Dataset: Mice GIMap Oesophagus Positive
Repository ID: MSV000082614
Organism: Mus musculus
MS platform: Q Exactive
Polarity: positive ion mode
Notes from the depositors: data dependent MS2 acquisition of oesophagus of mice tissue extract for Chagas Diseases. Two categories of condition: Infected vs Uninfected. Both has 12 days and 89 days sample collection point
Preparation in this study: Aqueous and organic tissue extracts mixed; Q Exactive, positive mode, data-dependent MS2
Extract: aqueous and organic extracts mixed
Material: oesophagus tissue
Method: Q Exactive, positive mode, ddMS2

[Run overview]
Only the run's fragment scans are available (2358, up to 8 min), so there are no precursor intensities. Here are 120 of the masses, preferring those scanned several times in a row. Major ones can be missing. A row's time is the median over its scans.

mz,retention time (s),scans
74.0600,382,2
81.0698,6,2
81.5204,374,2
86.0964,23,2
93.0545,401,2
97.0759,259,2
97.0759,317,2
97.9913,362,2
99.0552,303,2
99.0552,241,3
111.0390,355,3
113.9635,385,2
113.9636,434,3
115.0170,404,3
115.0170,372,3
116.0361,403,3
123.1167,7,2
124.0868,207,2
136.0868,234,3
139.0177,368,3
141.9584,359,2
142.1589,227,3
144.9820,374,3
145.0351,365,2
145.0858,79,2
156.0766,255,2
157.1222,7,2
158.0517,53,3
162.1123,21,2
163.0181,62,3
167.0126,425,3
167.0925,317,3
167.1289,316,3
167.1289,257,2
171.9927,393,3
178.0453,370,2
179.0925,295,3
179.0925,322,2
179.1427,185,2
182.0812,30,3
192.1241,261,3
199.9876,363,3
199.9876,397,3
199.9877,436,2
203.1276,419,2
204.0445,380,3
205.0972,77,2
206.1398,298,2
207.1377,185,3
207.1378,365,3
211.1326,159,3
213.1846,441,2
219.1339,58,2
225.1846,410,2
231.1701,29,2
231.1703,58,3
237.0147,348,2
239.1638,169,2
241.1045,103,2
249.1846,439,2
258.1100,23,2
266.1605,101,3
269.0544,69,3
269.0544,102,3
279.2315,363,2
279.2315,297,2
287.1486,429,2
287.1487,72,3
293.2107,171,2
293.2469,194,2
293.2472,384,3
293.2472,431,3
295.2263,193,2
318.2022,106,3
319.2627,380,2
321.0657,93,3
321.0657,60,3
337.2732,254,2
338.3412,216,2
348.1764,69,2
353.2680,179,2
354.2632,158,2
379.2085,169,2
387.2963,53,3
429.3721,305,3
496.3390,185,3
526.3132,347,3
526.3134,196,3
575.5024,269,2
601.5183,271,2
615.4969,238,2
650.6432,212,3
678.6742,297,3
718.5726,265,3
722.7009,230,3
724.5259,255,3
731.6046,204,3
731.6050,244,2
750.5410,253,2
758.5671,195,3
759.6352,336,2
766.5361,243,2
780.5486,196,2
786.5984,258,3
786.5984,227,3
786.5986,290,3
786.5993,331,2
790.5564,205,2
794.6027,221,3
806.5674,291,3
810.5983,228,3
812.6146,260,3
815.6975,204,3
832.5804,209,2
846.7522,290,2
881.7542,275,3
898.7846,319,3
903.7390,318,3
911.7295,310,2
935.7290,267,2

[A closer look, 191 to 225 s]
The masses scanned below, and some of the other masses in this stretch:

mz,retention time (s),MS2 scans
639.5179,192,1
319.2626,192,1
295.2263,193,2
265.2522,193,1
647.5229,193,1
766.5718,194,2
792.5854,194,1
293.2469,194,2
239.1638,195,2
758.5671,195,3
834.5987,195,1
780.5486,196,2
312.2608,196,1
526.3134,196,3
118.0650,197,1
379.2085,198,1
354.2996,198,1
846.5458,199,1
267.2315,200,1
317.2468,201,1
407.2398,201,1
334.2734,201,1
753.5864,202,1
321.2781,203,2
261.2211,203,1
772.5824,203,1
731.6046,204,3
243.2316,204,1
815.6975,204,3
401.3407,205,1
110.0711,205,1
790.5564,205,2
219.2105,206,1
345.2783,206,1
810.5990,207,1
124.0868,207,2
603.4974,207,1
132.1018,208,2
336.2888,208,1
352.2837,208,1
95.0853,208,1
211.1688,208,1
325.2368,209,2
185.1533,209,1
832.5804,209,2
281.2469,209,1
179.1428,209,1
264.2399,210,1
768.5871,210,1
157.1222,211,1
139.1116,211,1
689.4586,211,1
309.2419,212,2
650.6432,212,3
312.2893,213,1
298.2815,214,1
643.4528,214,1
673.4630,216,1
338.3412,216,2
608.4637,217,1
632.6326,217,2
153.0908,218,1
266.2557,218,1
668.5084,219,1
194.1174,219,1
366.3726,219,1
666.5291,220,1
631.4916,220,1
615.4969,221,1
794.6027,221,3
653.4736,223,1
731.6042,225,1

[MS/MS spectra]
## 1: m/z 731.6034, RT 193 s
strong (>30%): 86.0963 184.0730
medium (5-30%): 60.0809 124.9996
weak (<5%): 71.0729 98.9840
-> Fragments are those of a sphingomyelin. Mass fits SM 36:1;O2, C41H83N2O6P, as [M+H]+. Only the total of carbons and double bonds is known.
Assigned peaks:
- 60.0809 = C3H10N+
- 86.0963 = C5H12N+
- 98.9840 = H4O4P+
- 124.9996 = C2H6O4P+
- 184.0730 = C5H15NO4P+

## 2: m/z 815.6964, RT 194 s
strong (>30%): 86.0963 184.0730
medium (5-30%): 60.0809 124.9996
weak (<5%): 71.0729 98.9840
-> [M+H]+ of SM 42:1;O2, C47H95N2O6P (rule-based lipid annotation). Sum composition; the individual chains are not resolved.
Assigned peaks:
- 60.0809 = C3H10N+
- 86.0963 = C5H12N+
- 98.9840 = H4O4P+
- 124.9996 = C2H6O4P+
- 184.0730 = C5H15NO4P+

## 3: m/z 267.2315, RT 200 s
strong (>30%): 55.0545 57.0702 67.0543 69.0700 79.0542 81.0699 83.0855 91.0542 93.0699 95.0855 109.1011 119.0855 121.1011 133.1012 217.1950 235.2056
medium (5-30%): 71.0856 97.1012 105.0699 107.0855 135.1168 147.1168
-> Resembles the [M+H-H2O]+ spectrum of FA 18:1;O methyl ester (m/z 295.2632); the precursor differs by -C2H4. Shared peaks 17, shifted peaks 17. That gives C17H31O2+. The scaffold is a hypothesis.
Assigned peaks:
- 55.0545 = C4H7+
- 57.0702 = C4H9+
- 67.0543 = C5H7+
- 69.0700 = C5H9+ (loss of C12H22O2)
- 71.0856 = C5H11+ (loss of C12H20O2)
- 79.0542 = C6H7+ (loss of C11H24O2)
- 81.0699 = C6H9+ (loss of C11H22O2)
- 83.0855 = C6H11+ (loss of C11H20O2)
- 91.0542 = C7H7+
- 93.0699 = C7H9+ (loss of C10H22O2)
- 95.0855 = C7H11+ (loss of C10H20O2)
- 97.1012 = C7H13+ (loss of C10H18O2)
- 105.0699 = C8H9+
- 107.0855 = C8H11+ (loss of C9H20O2)
- 109.1011 = C8H13+ (loss of C9H18O2)
- 119.0855 = C9H11+
- 133.1012 = C10H13+
- 135.1168 = C10H15+ (loss of C7H16O2)
- 217.1950 = C16H25+
- 235.2056 = C16H27O+ (loss of CH4O)

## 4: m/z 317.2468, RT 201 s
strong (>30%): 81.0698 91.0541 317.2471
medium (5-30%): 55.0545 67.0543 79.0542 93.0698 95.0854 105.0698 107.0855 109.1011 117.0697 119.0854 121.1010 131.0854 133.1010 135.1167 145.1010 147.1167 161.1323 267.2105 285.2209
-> The ion is C21H33O2+. (p = 1.00).
Assigned peaks:
- 55.0545 = C4H7+
- 67.0543 = C5H7+
- 79.0542 = C6H7+
- 81.0698 = C6H9+
- 91.0541 = C7H7+
- 93.0698 = C7H9+
- 95.0854 = C7H11+
- 105.0698 = C8H9+
- 107.0855 = C8H11+
- 109.1011 = C8H13+
- 117.0697 = C9H9+
- 119.0854 = C9H11+ (loss of C12H22O2)
- 131.0854 = C10H11+ (loss of C11H22O2)
- 133.1010 = C10H13+ (loss of C11H20O2)
- 135.1167 = C10H15+ (loss of C11H18O2)
- 145.1010 = C11H13+ (loss of C10H20O2)
- 147.1167 = C11H15+ (loss of C10H18O2)
- 161.1323 = C12H17+ (loss of C9H16O2)
- 267.2105 = C20H27+
- 285.2209 = C20H29O+ (loss of CH4O)
- 317.2471 = precursor

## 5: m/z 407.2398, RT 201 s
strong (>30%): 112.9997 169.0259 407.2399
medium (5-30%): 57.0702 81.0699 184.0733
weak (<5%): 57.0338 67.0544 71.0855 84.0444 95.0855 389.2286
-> Best ion formula, uncertain: C21H36NaO6+. (p = 0.70).
Assigned peaks:
- 57.0338 = C3H5O+
- 57.0702 = C4H9+
- 71.0855 = C5H11+
- 81.0699 = C6H9+
- 95.0855 = C7H11+
- 407.2399 = precursor

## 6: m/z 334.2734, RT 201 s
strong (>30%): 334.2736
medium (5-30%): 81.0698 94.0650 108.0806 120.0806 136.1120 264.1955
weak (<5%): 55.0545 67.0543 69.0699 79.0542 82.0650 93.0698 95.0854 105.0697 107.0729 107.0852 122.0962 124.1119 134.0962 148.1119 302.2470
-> The ion is C21H36NO2+. (p = 0.98).
Assigned peaks:
- 55.0545 = C4H7+
- 67.0543 = C5H7+
- 69.0699 = C5H9+
- 79.0542 = C6H7+
- 81.0698 = C6H9+
- 82.0650 = C5H8N+
- 93.0698 = C7H9+
- 94.0650 = C6H8N+
- 95.0854 = C7H11+
- 105.0697 = C8H9+
- 107.0852 = C8H11+
- 108.0806 = C7H10N+
- 120.0806 = C8H10N+
- 122.0962 = C8H12N+
- 124.1119 = C8H14N+
- 134.0962 = C9H12N+
- 136.1120 = C9H14N+ (loss of C12H22O2)
- 148.1119 = C10H14N+ (loss of C11H22O2)
- 264.1955 = C16H26NO2+ (loss of C5H10)
- 302.2470 = C20H32NO+ (loss of CH4O)
- 334.2736 = precursor

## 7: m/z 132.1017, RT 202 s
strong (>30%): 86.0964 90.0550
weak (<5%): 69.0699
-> Likely formula C6H13NO2 ([M+H]+, ion C6H14NO2+). (p = 0.98).
Assigned peaks:
- 86.0964 = C5H12N+ (loss of CH2O2)
- 90.0550 = C3H8NO2+ (loss of C3H6)
Candidates for C6H13NO2 [M+H]+, with the chance of each:
- Leucine, CC(C)CC(N)C(=O)O (28%)
- Isoleucine, CCC(C)C(N)C(=O)O (6%)
- not listed (66%)

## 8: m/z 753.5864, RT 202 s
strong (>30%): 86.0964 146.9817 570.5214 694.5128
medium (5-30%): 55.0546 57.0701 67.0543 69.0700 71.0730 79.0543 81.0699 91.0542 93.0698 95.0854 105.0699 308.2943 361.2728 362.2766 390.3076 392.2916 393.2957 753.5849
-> Comes out with scan 1, and the two masses fit one molecule, C41H83N2O6P, as [M+H]+ there and [M+Na]+ here. So this ion is probably C41H83N2NaO6P+.
Assigned peaks:
- 55.0546 = C4H7+
- 57.0701 = C4H9+
- 67.0543 = C5H7+
- 69.0700 = C5H9+
- 79.0543 = C6H7+
- 81.0699 = C6H9+
- 86.0964 = C5H12N+
- 91.0542 = C7H7+
- 93.0698 = C7H9+
- 95.0854 = C7H11+
- 105.0699 = C8H9+
- 146.9817 = C2H5NaO4P+
- 308.2943 = C20H38NO+
- 570.5214 = C36H69NNaO2+ (loss of C5H14NO4P)
- 694.5128 = C38H74NNaO6P+ (loss of C3H9N)
- 753.5849 = precursor

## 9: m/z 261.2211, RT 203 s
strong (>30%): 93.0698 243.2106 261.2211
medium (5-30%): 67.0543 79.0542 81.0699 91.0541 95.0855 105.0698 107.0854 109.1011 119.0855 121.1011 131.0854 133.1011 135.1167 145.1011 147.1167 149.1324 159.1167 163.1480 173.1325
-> Tentatively the lipid FA 18:3 (C18H30O2, [M+H-H2O]+). (p = 0.54).
Assigned peaks:
- 67.0543 = C5H7+ (loss of C13H22O)
- 79.0542 = C6H7+ (loss of C12H22O)
- 81.0699 = C6H9+ (loss of C12H20O)
- 91.0541 = C7H7+ (loss of C11H22O)
- 93.0698 = C7H9+ (loss of C11H20O)
- 95.0855 = C7H11+ (loss of C11H18O)
- 105.0698 = C8H9+ (loss of C10H20O)
- 107.0854 = C8H11+ (loss of C10H18O)
- 109.1011 = C8H13+ (loss of C10H16O)
- 119.0855 = C9H11+ (loss of C9H18O)
- 131.0854 = C10H11+ (loss of C8H18O)
- 133.1011 = C10H13+ (loss of C8H16O)
- 135.1167 = C10H15+ (loss of C8H14O)
- 145.1011 = C11H13+ (loss of C7H16O)
- 147.1167 = C11H15+ (loss of C7H14O)
- 149.1324 = C11H17+ (loss of C7H12O)
- 159.1167 = C12H15+ (loss of C6H14O)
- 163.1480 = C12H19+ (loss of C6H10O)
- 173.1325 = C13H17+ (loss of C5H12O)
- 243.2106 = C18H27+ (loss of H2O)
- 261.2211 = precursor

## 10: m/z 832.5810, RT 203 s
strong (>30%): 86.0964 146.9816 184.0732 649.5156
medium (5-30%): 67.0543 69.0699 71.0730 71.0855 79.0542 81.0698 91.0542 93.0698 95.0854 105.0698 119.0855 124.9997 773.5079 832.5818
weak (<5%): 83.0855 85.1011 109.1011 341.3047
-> Best ion formula, uncertain: C46H84NNaO8P+. (p = 0.57).
Assigned peaks:
- 67.0543 = C5H7+
- 69.0699 = C5H9+
- 71.0855 = C5H11+
- 79.0542 = C6H7+
- 81.0698 = C6H9+
- 85.1011 = C6H13+
- 86.0964 = C5H12N+
- 91.0542 = C7H7+
- 93.0698 = C7H9+
- 95.0854 = C7H11+
- 105.0698 = C8H9+
- 109.1011 = C8H13+
- 119.0855 = C9H11+
- 146.9816 = C2H5NaO4P+
- 341.3047 = C21H41O3+
- 773.5079 = C43H75NaO8P+ (loss of C3H9N)
- 832.5818 = precursor

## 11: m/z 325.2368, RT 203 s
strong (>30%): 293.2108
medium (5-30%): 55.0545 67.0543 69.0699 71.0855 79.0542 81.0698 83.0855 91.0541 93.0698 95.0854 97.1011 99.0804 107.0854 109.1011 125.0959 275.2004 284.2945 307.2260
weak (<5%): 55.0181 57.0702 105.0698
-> The ion is C19H33O4+. (p = 1.00).
Assigned peaks:
- 55.0181 = C3H3O+
- 55.0545 = C4H7+
- 57.0702 = C4H9+
- 67.0543 = C5H7+
- 69.0699 = C5H9+
- 71.0855 = C5H11+
- 79.0542 = C6H7+
- 81.0698 = C6H9+
- 83.0855 = C6H11+
- 91.0541 = C7H7+
- 93.0698 = C7H9+
- 95.0854 = C7H11+
- 97.1011 = C7H13+
- 99.0804 = C6H11O+
- 105.0698 = C8H9+
- 107.0854 = C8H11+
- 109.1011 = C8H13+
- 125.0959 = C8H13O+
- 275.2004 = C18H27O2+
- 293.2108 = C18H29O3+ (loss of CH4O)
- 307.2260 = C19H31O3+ (loss of H2O)

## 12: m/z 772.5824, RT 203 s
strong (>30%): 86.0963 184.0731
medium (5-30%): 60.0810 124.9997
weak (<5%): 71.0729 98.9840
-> The ion is C43H83NO8P+. (p = 0.99).
Assigned peaks:
- 60.0810 = C3H10N+
- 86.0963 = C5H12N+
- 98.9840 = H4O4P+
- 124.9997 = C2H6O4P+
- 184.0731 = C5H15NO4P+

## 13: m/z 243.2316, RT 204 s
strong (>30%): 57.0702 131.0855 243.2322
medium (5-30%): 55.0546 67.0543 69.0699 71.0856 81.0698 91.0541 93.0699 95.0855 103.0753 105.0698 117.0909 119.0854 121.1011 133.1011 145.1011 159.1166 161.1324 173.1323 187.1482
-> Tentatively Pentadecanoic acid, CCCCCCCCCCCCCCC(=O)O or a related isomer (C15H30O2, [M+H]+). (p = 0.62).
Assigned peaks:
- 55.0546 = C4H7+ (loss of C11H24O2)
- 57.0702 = C4H9+ (loss of C11H22O2)
- 67.0543 = C5H7+
- 69.0699 = C5H9+ (loss of C10H22O2)
- 71.0856 = C5H11+ (loss of C10H20O2)
- 81.0698 = C6H9+
- 93.0699 = C7H9+
- 95.0855 = C7H11+
- 103.0753 = C5H11O2+ (loss of C10H20)
- 117.0909 = C6H13O2+ (loss of C9H18)
- 243.2322 = precursor
Candidates for C15H30O2 [M+H]+, with the chance of each:
- Pentadecanoic acid, CCCCCCCCCCCCCCC(=O)O (17%)
- not listed (83%)

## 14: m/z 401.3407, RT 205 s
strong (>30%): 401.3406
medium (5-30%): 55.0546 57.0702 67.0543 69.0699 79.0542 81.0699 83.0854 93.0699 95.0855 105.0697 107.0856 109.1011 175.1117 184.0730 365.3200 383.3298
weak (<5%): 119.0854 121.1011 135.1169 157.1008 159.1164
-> The ion is C27H45O2+. (p = 1.00).
Assigned peaks:
- 55.0546 = C4H7+
- 57.0702 = C4H9+
- 67.0543 = C5H7+
- 69.0699 = C5H9+
- 79.0542 = C6H7+
- 81.0699 = C6H9+
- 83.0854 = C6H11+
- 93.0699 = C7H9+
- 95.0855 = C7H11+
- 105.0697 = C8H9+
- 107.0856 = C8H11+
- 109.1011 = C8H13+
- 119.0854 = C9H11+
- 135.1169 = C10H15+
- 157.1008 = C12H13+
- 159.1164 = C12H15+
- 175.1117 = C12H15O+
- 365.3200 = C27H41+ (loss of 2 H2O)
- 383.3298 = C27H43O+ (loss of H2O)
- 401.3406 = precursor

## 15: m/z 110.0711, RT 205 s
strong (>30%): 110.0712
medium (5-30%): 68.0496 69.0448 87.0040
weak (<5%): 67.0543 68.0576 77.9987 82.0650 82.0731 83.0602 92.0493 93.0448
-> The ion is C5H8N3+. (p = 1.00).
Assigned peaks:
- 68.0496 = C4H6N+ (loss of CH2N2)
- 69.0448 = C3H5N2+ (loss of C2H3N)
- 83.0602 = C4H7N2+ (loss of HCN)
- 93.0448 = C5H5N2+ (loss of NH3)
- 110.0712 = precursor

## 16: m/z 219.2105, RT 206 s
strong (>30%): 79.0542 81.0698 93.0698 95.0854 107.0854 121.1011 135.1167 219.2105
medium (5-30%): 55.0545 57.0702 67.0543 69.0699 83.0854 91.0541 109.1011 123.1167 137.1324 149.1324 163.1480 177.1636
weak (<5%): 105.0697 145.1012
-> The ion is C16H27+. (p = 1.00).
Assigned peaks:
- 55.0545 = C4H7+ (loss of C12H20)
- 57.0702 = C4H9+ (loss of C12H18)
- 67.0543 = C5H7+ (loss of C11H20)
- 69.0699 = C5H9+ (loss of C11H18)
- 79.0542 = C6H7+ (loss of C10H20)
- 81.0698 = C6H9+ (loss of C10H18)
- 83.0854 = C6H11+ (loss of C10H16)
- 91.0541 = C7H7+ (loss of C9H20)
- 93.0698 = C7H9+ (loss of C9H18)
- 95.0854 = C7H11+ (loss of C9H16)
- 105.0697 = C8H9+ (loss of C8H18)
- 107.0854 = C8H11+ (loss of C8H16)
- 109.1011 = C8H13+ (loss of C8H14)
- 123.1167 = C9H15+ (loss of C7H12)
- 135.1167 = C10H15+ (loss of C6H12)
- 137.1324 = C10H17+ (loss of C6H10)
- 149.1324 = C11H17+ (loss of C5H10)
- 163.1480 = C12H19+ (loss of C4H8)
- 177.1636 = C13H21+ (loss of C3H6)
- 219.2105 = precursor

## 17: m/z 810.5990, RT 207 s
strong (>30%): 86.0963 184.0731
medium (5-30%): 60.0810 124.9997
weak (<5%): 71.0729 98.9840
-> Fragments are those of a phosphatidylcholine. Mass fits PC 38:4, C46H84NO8P, as [M+H]+.
Assigned peaks:
- 60.0810 = C3H10N+
- 86.0963 = C5H12N+
- 98.9840 = H4O4P+
- 124.9997 = C2H6O4P+
- 184.0731 = C5H15NO4P+

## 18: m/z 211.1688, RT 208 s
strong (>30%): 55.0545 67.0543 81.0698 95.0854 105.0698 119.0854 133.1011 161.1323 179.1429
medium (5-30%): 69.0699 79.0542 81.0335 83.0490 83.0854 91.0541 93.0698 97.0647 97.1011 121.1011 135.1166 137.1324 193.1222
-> Tentatively the lipid FA 12:2 methyl ester (C13H22O2, [M+H]+). (p = 0.53).
Assigned peaks:
- 55.0545 = C4H7+ (loss of C9H16O2)
- 67.0543 = C5H7+ (loss of C8H16O2)
- 69.0699 = C5H9+ (loss of C8H14O2)
- 79.0542 = C6H7+ (loss of C7H16O2)
- 81.0335 = C5H5O+ (loss of C8H18O)
- 81.0698 = C6H9+ (loss of C7H14O2)
- 83.0490 = C5H7O+ (loss of C8H16O)
- 83.0854 = C6H11+ (loss of C7H12O2)
- 91.0541 = C7H7+
- 93.0698 = C7H9+ (loss of C6H14O2)
- 95.0854 = C7H11+ (loss of C6H12O2)
- 97.0647 = C6H9O+ (loss of C7H14O)
- 97.1011 = C7H13+ (loss of C6H10O2)
- 105.0698 = C8H9+
- 133.1011 = C10H13+
- 135.1166 = C10H15+ (loss of C3H8O2)
- 137.1324 = C10H17+ (loss of C3H6O2)
- 161.1323 = C12H17+
- 179.1429 = C12H19O+ (loss of CH4O)

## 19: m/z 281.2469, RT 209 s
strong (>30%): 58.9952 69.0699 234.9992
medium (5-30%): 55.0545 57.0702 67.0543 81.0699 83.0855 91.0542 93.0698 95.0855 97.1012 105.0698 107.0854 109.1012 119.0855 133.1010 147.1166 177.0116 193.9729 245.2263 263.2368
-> The ion is C18H33O2+. (p = 1.00). Class: Fatty Acyls.
Assigned peaks:
- 55.0545 = C4H7+
- 57.0702 = C4H9+
- 67.0543 = C5H7+
- 69.0699 = C5H9+
- 81.0699 = C6H9+
- 83.0855 = C6H11+ (loss of C12H22O2)
- 91.0542 = C7H7+
- 93.0698 = C7H9+ (loss of C11H24O2)
- 95.0855 = C7H11+ (loss of C11H22O2)
- 97.1012 = C7H13+ (loss of C11H20O2)
- 105.0698 = C8H9+
- 107.0854 = C8H11+ (loss of C10H22O2)
- 109.1012 = C8H13+ (loss of C10H20O2)
- 119.0855 = C9H11+
- 133.1010 = C10H13+
- 147.1166 = C11H15+
- 245.2263 = C18H29+ (loss of 2 H2O)
- 263.2368 = C18H31O+ (loss of H2O)

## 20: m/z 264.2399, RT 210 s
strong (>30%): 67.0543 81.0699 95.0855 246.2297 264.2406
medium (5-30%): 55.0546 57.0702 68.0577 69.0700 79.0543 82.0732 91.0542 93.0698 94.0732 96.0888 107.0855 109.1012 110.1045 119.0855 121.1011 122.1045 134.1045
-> The ion is C18H31O+. What was isolated is the M+1 isotope of that ion. (p = 0.98)

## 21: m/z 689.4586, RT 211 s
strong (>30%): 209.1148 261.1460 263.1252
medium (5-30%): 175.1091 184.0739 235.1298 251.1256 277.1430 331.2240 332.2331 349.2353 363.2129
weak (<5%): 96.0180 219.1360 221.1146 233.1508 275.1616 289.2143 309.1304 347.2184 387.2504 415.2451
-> Candidate ion formulas, none certain: C38H66NaO9+, score 0.21.

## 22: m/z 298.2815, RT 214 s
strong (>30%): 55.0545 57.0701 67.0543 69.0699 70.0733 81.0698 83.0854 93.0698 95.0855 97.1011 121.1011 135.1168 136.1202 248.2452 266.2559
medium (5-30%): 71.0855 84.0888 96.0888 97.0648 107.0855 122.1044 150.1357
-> The ion is C19H37O2+. (p = 0.98) Class: Fatty Acyls. What was isolated is the M+1 isotope of that ion.

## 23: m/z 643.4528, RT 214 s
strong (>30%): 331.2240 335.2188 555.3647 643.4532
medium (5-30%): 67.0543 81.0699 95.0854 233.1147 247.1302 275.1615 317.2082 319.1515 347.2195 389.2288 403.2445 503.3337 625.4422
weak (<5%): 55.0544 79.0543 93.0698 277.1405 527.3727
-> Candidate ion formulas, none certain: C37H64NaO7+, score 0.09. Losses from the precursor: H2O to 625.4422. By mass alone: 95.0854 C7H11+, 81.0699 C6H9+, 67.0543 C5H7+.

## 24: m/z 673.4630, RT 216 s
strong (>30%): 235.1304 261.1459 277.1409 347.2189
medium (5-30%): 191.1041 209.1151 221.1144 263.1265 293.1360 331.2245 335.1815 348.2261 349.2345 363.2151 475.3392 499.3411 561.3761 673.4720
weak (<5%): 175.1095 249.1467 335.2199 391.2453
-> Candidate ion formulas, none certain: C38H66NaO8+, score 0.18.

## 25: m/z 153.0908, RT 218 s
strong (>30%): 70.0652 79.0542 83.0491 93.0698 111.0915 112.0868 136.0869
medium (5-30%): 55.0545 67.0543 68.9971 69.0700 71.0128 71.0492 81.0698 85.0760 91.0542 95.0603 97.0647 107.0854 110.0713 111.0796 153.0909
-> Losses from the precursor: C2H2O to 111.0796, CH2O2 to 107.0854, C2H4O2 to 93.0698. By mass alone: 136.0869 C7H10N3+, 112.0868 C5H10N3+, 111.0915 C6H11N2+, 110.0713 C5H8N3+, 107.0854 C8H11+, 97.0647 C6H9O+, 95.0603 C5H7N2+, 93.0698 C7H9+, 91.0542 C7H7+, 85.0760 C4H9N2+, 83.0491 C5H7O+, 81.0698 C6H9+, 79.0542 C6H7+, 71.0492 C4H7O+, 71.0128 C3H3O2+, 69.0700 C5H9+, 67.0543 C5H7+, 55.0545 C4H7+. Often a marker: 110.0713 (histidine immonium), 91.0542 (benzyl or tropylium); isomers are possible.

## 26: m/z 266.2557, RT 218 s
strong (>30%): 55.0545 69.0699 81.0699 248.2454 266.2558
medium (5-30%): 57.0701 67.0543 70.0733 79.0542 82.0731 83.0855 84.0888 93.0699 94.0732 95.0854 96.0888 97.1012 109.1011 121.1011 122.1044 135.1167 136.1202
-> The ion is C18H33O+. What was isolated is the M+1 isotope of that ion. (p = 0.93)

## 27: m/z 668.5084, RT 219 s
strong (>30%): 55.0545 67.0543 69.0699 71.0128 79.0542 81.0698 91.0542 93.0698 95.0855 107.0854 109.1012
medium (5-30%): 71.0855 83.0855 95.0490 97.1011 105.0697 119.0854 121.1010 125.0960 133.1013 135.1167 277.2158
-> Best ion formula, uncertain: C38H70NO8+. (p = 0.53).
Assigned peaks:
- 55.0545 = C4H7+
- 67.0543 = C5H7+
- 69.0699 = C5H9+
- 71.0128 = C3H3O2+
- 71.0855 = C5H11+
- 79.0542 = C6H7+
- 81.0698 = C6H9+
- 83.0855 = C6H11+
- 91.0542 = C7H7+
- 93.0698 = C7H9+
- 95.0490 = C6H7O+
- 95.0855 = C7H11+
- 97.1011 = C7H13+
- 105.0697 = C8H9+
- 107.0854 = C8H11+
- 109.1012 = C8H13+
- 119.0854 = C9H11+
- 125.0960 = C8H13O+
- 133.1013 = C10H13+
- 135.1167 = C10H15+
- 277.2158 = C18H29O2+

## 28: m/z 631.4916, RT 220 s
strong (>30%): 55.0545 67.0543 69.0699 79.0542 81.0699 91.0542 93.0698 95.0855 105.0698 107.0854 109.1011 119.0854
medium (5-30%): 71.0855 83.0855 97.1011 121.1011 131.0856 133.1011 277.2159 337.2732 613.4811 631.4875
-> Likely formula C39H66O6 ([M+H]+, ion C39H67O6+). (p = 0.78).
Assigned peaks:
- 55.0545 = C4H7+
- 67.0543 = C5H7+
- 69.0699 = C5H9+
- 71.0855 = C5H11+
- 79.0542 = C6H7+
- 81.0699 = C6H9+
- 83.0855 = C6H11+
- 91.0542 = C7H7+
- 93.0698 = C7H9+
- 95.0855 = C7H11+
- 97.1011 = C7H13+
- 105.0698 = C8H9+
- 107.0854 = C8H11+
- 109.1011 = C8H13+
- 119.0854 = C9H11+
- 131.0856 = C10H11+
- 133.1011 = C10H13+
- 277.2159 = C18H29O2+
- 337.2732 = C21H37O3+
- 613.4811 = C39H65O5+ (loss of H2O)
- 631.4875 = precursor

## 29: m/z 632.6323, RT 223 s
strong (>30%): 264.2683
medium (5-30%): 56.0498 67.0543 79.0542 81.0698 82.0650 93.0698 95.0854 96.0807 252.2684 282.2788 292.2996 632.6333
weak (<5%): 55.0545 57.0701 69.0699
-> ceramide; Cer 18:1;O2/24:0; C42H83NO3; [M+H-H2O]+.
Assigned peaks:
- 56.0498 = C3H6N+
- 67.0543 = C5H7+
- 79.0542 = C6H7+
- 81.0698 = C6H9+
- 82.0650 = C5H8N+
- 93.0698 = C7H9+
- 95.0854 = C7H11+
- 96.0807 = C6H10N+
- 252.2684 = C17H34N+
- 264.2683 = C18H34N+
- 282.2788 = C18H36NO+
- 292.2996 = C20H38N+
- 632.6333 = precursor

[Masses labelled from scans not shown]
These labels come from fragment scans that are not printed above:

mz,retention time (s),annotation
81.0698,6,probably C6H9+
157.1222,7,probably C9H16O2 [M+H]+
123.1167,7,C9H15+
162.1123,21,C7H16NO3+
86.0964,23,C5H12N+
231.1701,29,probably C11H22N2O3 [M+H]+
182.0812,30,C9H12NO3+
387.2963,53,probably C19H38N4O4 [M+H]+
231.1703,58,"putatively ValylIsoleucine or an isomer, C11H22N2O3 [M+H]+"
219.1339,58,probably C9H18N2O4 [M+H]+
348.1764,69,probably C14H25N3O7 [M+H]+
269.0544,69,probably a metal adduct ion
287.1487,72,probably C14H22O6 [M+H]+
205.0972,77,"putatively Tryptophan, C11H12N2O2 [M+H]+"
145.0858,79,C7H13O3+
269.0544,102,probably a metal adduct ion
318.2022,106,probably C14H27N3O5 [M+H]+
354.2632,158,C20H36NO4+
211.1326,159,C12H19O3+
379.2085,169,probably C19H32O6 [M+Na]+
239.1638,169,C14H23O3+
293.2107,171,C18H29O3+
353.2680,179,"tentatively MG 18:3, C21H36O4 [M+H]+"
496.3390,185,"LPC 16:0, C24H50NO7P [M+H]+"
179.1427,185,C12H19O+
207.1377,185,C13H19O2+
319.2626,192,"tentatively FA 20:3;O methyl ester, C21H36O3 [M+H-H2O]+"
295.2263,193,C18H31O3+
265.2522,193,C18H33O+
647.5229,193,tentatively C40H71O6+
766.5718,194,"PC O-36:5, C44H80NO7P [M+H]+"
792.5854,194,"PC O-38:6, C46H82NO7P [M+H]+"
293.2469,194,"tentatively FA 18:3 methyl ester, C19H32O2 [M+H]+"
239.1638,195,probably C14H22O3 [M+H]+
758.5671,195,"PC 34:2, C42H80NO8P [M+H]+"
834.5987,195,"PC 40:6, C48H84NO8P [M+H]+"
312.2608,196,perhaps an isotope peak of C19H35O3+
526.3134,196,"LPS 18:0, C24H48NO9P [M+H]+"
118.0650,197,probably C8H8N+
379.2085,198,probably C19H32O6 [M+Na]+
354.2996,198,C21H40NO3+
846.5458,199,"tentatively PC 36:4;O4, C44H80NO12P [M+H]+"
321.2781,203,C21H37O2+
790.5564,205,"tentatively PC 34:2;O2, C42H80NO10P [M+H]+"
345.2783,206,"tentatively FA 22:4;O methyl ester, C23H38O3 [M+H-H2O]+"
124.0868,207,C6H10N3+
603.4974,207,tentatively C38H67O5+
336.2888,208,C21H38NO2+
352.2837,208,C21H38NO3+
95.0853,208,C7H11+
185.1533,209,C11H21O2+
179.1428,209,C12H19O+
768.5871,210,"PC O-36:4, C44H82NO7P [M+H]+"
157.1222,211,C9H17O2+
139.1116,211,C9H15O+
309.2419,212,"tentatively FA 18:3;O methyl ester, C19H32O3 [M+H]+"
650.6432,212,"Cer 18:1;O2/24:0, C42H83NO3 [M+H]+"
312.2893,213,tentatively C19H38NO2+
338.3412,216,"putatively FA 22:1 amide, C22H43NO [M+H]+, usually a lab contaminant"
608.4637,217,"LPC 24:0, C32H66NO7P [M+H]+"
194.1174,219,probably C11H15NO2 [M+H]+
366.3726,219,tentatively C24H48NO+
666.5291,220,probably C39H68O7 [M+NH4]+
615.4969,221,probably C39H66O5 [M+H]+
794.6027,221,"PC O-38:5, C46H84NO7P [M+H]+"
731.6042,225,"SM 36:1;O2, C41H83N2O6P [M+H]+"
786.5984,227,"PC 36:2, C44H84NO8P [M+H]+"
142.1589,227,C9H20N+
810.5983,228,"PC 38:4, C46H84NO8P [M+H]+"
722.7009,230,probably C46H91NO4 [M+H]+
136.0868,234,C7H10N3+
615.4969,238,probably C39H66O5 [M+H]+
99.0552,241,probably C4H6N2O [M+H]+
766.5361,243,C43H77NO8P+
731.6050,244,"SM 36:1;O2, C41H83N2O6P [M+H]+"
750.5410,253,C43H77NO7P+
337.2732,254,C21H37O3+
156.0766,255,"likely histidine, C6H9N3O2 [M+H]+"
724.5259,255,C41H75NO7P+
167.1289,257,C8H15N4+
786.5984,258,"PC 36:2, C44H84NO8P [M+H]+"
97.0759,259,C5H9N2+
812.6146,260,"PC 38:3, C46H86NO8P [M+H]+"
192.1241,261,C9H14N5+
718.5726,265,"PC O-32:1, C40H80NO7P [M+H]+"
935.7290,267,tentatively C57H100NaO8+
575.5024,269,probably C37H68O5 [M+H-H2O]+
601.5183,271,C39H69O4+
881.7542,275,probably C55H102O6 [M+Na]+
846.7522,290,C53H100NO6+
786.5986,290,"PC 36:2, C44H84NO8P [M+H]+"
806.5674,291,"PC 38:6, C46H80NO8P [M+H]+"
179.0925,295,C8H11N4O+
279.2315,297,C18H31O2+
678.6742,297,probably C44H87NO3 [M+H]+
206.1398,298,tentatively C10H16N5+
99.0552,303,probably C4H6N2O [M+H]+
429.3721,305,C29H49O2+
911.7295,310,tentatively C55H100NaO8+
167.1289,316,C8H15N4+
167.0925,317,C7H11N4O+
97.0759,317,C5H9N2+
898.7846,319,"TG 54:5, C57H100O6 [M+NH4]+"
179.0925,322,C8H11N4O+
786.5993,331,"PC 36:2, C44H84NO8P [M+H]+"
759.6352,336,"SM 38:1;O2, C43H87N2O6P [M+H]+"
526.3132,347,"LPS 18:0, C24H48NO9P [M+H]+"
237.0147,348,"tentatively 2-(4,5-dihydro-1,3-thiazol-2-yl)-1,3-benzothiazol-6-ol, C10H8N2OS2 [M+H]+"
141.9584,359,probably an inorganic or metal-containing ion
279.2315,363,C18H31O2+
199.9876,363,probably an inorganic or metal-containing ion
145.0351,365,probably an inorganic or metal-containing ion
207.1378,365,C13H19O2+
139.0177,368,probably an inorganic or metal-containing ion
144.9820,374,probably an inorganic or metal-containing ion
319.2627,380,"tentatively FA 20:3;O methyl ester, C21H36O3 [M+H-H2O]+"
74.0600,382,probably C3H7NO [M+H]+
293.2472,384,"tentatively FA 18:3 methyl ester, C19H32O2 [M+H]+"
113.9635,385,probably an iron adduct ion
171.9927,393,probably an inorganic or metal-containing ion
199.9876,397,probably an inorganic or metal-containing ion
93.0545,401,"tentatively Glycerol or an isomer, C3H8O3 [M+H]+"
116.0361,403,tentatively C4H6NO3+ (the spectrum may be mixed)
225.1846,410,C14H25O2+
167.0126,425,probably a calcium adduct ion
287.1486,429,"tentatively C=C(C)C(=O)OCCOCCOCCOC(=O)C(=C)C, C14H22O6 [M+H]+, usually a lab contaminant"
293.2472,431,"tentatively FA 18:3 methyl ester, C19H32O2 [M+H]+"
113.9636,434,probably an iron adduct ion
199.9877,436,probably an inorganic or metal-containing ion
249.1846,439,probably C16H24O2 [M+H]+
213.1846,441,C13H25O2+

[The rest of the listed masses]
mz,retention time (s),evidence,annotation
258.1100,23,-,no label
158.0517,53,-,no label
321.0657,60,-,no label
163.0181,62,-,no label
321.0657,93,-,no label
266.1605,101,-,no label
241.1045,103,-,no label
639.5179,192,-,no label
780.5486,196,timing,probably [M+Na]+ of the molecule that gives 758.5671 (PC 34:2)
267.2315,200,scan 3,C17H31O2+
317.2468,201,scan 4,C21H33O2+
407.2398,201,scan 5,tentatively C21H36NaO6+
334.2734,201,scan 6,C21H36NO2+
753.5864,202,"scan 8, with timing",probably [M+Na]+ of the molecule that gives 731.6046 (SM 36:1;O2)
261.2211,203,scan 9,"tentatively FA 18:3, C18H30O2 [M+H-H2O]+"
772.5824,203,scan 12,C43H83NO8P+
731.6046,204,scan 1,"SM 36:1;O2, C41H83N2O6P [M+H]+"
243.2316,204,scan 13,"tentatively Pentadecanoic acid or an isomer, C15H30O2 [M+H]+"
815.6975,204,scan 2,"SM 42:1;O2, C47H95N2O6P [M+H]+"
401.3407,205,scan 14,C27H45O2+
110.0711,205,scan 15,C5H8N3+
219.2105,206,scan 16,C16H27+
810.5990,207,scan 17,"PC 38:4, C46H84NO8P [M+H]+"
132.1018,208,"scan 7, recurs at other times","probably C6H13NO2 [M+H]+ (perhaps background, or a peak's tail)"
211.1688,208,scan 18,"tentatively FA 12:2 methyl ester, C13H22O2 [M+H]+"
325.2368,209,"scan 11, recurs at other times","C19H33O4+ (perhaps background, or a peak's tail)"
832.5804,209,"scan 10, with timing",probably [M+Na]+ of the molecule that gives 810.5990 (PC 38:4)
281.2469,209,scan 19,C18H33O2+
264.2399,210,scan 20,perhaps an isotope peak of C18H31O+
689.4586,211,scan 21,no label
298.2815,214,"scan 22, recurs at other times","perhaps an isotope peak of C19H37O2+ (perhaps background, or a peak's tail)"
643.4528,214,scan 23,no label
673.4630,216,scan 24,no label
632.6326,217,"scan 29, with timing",probably [M+H-H2O]+ of the molecule that gives 650.6432 (Cer 18:1;O2/24:0)
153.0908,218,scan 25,no label
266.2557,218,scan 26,perhaps an isotope peak of C18H33O+
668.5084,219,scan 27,tentatively C38H70NO8+
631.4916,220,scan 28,probably C39H66O6 [M+H]+
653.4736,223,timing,probably [M+Na]+ of the molecule that gives 631.4916 (C39H66O6)
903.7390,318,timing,probably [M+Na]+ of the molecule that gives 898.7846 (TG 54:5)
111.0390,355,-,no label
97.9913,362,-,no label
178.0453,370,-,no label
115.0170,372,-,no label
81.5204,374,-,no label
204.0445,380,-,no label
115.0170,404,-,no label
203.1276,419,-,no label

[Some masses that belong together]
- At 195 s, 2 masses probably come from one molecule, PC 34:2 (C42H80NO8P): 758.5671 [M+H]+ and 780.5486 [M+Na]+.
- At 204 s, 2 masses probably come from one molecule, SM 36:1;O2 (C41H83N2O6P): 731.6046 [M+H]+ and 753.5864 [M+Na]+.
- At 207 s, 2 masses probably come from one molecule, PC 38:4 (C46H84NO8P): 810.5990 [M+H]+ and 832.5804 [M+Na]+.
- At 212 s, 2 masses probably come from one molecule, Cer 18:1;O2/24:0 (C42H83NO3): 650.6432 [M+H]+ and 632.6326 [M+H-H2O]+.
- At 220 s, 2 masses probably come from one molecule, C39H66O6: 631.4916 [M+H]+ and 653.4736 [M+Na]+.
- At 319 s, 2 masses probably come from one molecule, TG 54:5 (C57H100O6): 898.7846 [M+NH4]+ and 903.7390 [M+Na]+.